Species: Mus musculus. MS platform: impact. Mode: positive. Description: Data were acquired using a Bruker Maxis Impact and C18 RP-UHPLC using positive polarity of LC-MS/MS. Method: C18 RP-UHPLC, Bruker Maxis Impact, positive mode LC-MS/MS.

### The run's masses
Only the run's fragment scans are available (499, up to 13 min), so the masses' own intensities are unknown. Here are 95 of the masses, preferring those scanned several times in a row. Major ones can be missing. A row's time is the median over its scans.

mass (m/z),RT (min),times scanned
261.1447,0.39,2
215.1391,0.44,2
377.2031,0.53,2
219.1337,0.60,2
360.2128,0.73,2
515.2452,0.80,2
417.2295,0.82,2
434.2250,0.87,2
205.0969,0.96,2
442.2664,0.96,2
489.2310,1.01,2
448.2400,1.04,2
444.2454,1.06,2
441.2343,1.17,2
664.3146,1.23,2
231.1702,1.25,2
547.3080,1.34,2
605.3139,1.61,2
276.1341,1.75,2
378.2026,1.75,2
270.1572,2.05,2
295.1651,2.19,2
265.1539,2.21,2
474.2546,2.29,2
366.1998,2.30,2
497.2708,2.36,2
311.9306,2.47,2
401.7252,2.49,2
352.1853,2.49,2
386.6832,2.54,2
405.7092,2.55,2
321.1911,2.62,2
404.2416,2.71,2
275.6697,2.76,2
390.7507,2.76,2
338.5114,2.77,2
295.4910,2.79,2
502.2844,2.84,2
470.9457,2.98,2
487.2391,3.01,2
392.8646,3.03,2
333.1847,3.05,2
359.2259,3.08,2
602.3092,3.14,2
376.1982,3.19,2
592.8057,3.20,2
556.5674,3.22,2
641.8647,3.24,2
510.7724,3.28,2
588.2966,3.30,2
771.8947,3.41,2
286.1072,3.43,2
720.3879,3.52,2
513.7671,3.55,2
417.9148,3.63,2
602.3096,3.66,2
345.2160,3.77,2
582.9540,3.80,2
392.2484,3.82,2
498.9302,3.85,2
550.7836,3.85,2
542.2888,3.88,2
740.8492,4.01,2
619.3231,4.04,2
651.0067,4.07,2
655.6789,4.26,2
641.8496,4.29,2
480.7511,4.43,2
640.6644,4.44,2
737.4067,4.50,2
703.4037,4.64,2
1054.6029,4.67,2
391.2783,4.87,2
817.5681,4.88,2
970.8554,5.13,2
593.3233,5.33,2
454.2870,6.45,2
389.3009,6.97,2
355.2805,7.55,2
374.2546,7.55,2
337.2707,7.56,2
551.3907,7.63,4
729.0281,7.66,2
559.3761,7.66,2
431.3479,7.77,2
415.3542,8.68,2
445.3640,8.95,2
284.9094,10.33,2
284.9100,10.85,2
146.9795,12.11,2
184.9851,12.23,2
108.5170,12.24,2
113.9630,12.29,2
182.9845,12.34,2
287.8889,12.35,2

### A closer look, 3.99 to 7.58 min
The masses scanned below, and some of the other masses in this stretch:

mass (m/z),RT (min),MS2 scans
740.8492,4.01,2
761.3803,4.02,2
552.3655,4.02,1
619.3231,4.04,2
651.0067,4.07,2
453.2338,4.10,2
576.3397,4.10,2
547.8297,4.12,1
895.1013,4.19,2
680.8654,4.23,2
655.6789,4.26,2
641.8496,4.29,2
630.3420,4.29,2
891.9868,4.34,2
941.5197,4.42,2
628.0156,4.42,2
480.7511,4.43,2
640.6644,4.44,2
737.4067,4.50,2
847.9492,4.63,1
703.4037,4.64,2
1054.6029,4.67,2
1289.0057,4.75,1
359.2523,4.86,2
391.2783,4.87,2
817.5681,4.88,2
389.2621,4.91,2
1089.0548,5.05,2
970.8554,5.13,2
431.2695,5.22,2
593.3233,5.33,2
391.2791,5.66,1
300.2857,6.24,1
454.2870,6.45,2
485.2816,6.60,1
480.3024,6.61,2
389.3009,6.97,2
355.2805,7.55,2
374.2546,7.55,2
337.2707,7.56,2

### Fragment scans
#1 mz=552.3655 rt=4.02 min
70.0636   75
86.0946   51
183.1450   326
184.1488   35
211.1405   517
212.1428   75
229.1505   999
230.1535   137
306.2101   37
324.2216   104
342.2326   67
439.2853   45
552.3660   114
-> Low-mass fragments fit 86.0946 C5H12N+, 70.0636 C4H8N+.

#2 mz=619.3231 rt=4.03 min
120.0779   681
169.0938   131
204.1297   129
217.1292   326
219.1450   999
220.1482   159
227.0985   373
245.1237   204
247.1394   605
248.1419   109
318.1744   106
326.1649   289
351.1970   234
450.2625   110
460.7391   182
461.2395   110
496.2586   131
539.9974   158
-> Ion formula probably C33H43N6O6+. (p = 0.69).
Annotated peaks: 496.2586 = C31H34N3O3+; 318.1744 = C12H24N5O5+; 217.1292 = C8H17N4O3+

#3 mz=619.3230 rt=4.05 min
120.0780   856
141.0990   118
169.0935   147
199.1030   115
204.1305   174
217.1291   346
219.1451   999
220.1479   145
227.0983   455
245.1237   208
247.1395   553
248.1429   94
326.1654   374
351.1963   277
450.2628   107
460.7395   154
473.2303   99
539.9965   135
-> Ion formula probably C33H43N6O6+. (p = 0.69).
Annotated peaks: 245.1237 = C9H17N4O4+; 217.1291 = C8H17N4O3+; 199.1030 = C4H15N4O5+

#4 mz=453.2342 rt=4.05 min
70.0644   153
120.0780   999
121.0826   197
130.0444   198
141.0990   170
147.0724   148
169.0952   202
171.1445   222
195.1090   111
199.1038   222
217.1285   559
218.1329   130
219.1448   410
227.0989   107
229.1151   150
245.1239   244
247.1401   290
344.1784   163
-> Low-mass fragments fit 70.0644 C4H8N+. Often a marker: 70.0644 (proline immonium); isomers are possible.

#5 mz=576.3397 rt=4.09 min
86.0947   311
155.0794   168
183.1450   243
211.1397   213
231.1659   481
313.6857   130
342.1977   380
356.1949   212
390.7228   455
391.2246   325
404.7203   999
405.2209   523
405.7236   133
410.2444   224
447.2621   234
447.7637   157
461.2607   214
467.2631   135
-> Low-mass fragments fit 86.0947 C5H12N+. Often a marker: 86.0947 (leucine or isoleucine immonium); isomers are possible.

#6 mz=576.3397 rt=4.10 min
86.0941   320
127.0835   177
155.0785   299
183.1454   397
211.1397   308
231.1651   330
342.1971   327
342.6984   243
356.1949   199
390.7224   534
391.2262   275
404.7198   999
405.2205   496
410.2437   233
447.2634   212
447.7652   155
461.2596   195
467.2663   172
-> Low-mass fragments fit 86.0941 C5H12N+. Often a marker: 86.0941 (leucine or isoleucine immonium); isomers are possible.

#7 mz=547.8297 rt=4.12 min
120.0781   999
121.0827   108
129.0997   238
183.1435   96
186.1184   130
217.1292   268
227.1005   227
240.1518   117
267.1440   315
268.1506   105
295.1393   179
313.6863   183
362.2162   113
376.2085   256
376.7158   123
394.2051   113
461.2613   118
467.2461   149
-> No annotation.

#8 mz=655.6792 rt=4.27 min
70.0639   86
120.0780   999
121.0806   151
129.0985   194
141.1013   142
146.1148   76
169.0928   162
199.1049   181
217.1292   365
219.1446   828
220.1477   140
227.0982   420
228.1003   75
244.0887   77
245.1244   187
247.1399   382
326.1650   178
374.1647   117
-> Low-mass fragments fit 70.0639 C4H8N+.

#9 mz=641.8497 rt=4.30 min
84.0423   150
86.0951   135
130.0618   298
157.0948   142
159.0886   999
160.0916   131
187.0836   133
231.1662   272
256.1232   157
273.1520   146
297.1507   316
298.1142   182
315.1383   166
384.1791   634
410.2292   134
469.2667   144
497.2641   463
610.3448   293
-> Low-mass fragments fit 86.0951 C5H12N+.

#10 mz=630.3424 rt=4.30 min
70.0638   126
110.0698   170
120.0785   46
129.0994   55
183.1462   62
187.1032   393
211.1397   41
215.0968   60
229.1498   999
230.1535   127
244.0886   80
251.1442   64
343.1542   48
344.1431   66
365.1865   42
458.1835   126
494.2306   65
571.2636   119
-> Neutral losses: C3H9N to 571.2636. Low-mass fragments fit 70.0638 C4H8N+.

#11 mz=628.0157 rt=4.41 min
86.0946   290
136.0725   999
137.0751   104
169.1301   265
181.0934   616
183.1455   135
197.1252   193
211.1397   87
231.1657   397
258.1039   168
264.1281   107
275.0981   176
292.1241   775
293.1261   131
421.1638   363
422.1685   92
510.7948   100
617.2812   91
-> Low-mass fragments fit 86.0946 C5H12N+. Often a marker: 86.0946 (leucine or isoleucine immonium); isomers are possible.

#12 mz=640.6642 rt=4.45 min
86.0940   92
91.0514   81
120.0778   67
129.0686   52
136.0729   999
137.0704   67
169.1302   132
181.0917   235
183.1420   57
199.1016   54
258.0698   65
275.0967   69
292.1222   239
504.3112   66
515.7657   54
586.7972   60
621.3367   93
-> Candidate ion formulas, none certain: C41H86NO3+ 0.12. Low-mass fragments fit 86.0940 C5H12N+.

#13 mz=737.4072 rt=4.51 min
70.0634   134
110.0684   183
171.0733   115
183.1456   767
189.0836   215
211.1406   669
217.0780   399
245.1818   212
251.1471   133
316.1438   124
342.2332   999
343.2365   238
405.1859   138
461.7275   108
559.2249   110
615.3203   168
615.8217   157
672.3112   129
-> Low-mass fragments fit 70.0634 C4H8N+.

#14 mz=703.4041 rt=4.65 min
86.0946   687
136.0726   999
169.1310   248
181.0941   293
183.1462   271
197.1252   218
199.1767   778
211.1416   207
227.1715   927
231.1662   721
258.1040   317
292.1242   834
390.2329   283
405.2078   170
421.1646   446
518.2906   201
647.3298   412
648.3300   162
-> Low-mass fragments fit 86.0946 C5H12N+. Often a marker: 86.0946 (leucine or isoleucine immonium); isomers are possible.

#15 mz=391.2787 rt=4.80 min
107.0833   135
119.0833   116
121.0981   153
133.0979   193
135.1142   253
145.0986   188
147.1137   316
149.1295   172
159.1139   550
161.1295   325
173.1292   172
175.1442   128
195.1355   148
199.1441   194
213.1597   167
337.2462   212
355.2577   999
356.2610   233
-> Ion C24H39O4+, likely [M+H]+ of C24H38O4; structure open. (p = 0.73). Likely class: Steroids and steroid derivatives. This scan alone may not settle the call.
Structure candidates, most likely first: CC(CCC(=O)O)C1CCC2C3CC(=O)C4CC(O)CCC4(C)C3CCC12C as [M+H]+, p=13%; 3beta,7beta-Dihydroxychol-5-en-24-oic Acid, CC(CCC(=O)O)C1CCC2C3C(O)C=C4CC(O)CCC4(C)C3CCC12C as [M+H]+, p=5%; Muricholic acid, CC(CCC(=O)O)C1CCC2C3C(O)C(O)C4CC(O)CCC4(C)C3CCC12C as [M+H-H2O]+, p=3%; 12alpha-hydroxy-3-oxo-5beta-cholan-24-oate, CC(CCC(=O)O)C1CCC2C3CCC4CC(=O)CCC4(C)C3CC(O)C12C as [M+H]+, p=3%; something else, p=76%
Annotated peaks: 355.2577 = C24H35O2+ loss of 2 H2O; 337.2462 = C24H33O+ loss of 3 H2O; 213.1597 = C16H21+; 195.1355 = C12H19O2+; 173.1292 = C13H17+; 161.1295 = C12H17+; 159.1139 = C12H15+; 149.1295 = C11H17+; 145.0986 = C11H13+; 135.1142 = C10H15+; 119.0833 = C9H11+; 107.0833 = C8H11+

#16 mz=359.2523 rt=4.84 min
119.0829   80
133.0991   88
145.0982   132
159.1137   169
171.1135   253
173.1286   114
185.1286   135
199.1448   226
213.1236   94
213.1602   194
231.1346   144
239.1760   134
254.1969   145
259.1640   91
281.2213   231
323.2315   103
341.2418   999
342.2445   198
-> Ion C18H35N2O5+; neutral C18H34N2O5, RDBE 3; structure open.
Annotated peaks: 341.2418 = C18H33N2O4+ loss of H2O; 323.2315 = C18H31N2O3+ loss of 2 H2O; 281.2213 = C16H29N2O2+ loss of C2H6O3; 259.1640 = C12H23N2O4+; 239.1760 = C13H23N2O2+; 185.1286 = C9H17N2O2+; 173.1286 = C8H17N2O2+; 171.1135 = C8H15N2O2+; 145.0982 = C11H13+; 133.0991 = C10H13+; 119.0829 = C9H11+

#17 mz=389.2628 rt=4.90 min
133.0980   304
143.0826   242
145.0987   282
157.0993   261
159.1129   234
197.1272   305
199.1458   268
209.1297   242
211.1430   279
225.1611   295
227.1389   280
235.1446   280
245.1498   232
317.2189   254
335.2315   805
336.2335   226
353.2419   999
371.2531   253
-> Candidate ion formulas, none certain: C19H37N2O6+ 0.49. Neutral losses: H2O to 371.2531, 2 H2O to 353.2419, 3 H2O to 335.2315.

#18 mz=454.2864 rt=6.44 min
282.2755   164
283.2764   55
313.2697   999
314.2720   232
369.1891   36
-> A weak lead: LPE 16:0, C21H44NO7P, [M+H]+. This scan alone may not settle the call. (p = 0.58).
Annotated peaks: 313.2697 = C19H37O3+; 282.2755 = C18H36NO+

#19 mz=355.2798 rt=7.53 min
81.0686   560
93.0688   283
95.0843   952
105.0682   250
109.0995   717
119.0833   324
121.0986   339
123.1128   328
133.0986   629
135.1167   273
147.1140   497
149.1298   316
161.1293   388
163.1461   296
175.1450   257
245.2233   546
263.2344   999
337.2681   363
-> Ion C21H39O4+, likely [M+H]+ of C21H38O4; structure open. (p = 0.94).
Annotated peaks: 337.2681 = C21H37O3+ loss of H2O; 263.2344 = C18H31O+ loss of C3H8O3; 245.2233 = C18H29+; 175.1450 = C13H19+; 163.1461 = C12H19+; 149.1298 = C11H17+; 147.1140 = C11H15+; 135.1167 = C10H15+; 133.0986 = C10H13+; 121.0986 = C9H13+; 119.0833 = C9H11+; 109.0995 = C8H13+; 105.0682 = C8H9+; 95.0843 = C7H11+; 93.0688 = C7H9+; 81.0686 = C6H9+

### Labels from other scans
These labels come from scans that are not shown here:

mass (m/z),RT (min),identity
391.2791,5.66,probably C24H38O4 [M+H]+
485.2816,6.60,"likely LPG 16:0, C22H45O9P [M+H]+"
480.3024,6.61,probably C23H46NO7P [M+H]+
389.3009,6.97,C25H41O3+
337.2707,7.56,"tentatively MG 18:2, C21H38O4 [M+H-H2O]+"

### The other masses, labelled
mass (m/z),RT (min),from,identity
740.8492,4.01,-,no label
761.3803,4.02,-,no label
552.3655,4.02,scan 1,no label
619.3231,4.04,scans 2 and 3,tentatively C33H43N6O6+
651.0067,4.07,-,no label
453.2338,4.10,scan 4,no label
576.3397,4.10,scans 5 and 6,no label
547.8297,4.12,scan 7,no label
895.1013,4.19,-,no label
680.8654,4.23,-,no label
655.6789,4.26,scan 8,no label
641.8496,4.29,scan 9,no label
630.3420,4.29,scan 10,no label
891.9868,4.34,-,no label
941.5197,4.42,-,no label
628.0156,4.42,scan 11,no label
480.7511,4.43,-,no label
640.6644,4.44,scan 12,no label
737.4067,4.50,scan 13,no label
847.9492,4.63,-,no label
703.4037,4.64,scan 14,no label
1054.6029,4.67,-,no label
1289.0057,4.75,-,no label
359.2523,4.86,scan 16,C18H35N2O5+
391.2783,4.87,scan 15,probably C24H38O4 [M+H]+
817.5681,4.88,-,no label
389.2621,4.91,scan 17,no label
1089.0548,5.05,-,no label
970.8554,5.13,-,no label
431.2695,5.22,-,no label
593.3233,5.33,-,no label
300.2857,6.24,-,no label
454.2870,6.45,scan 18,"tentatively LPE 16:0, C21H44NO7P [M+H]+"
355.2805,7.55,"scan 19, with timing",probably [M+H]+ of the molecule that gives 337.2707 (tentatively MG 18:2)
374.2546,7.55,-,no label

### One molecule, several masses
- At 7.56 min, 2 masses probably come from one molecule, tentatively MG 18:2 (C21H38O4): 337.2707 [M+H-H2O]+ and 355.2805 [M+H]+.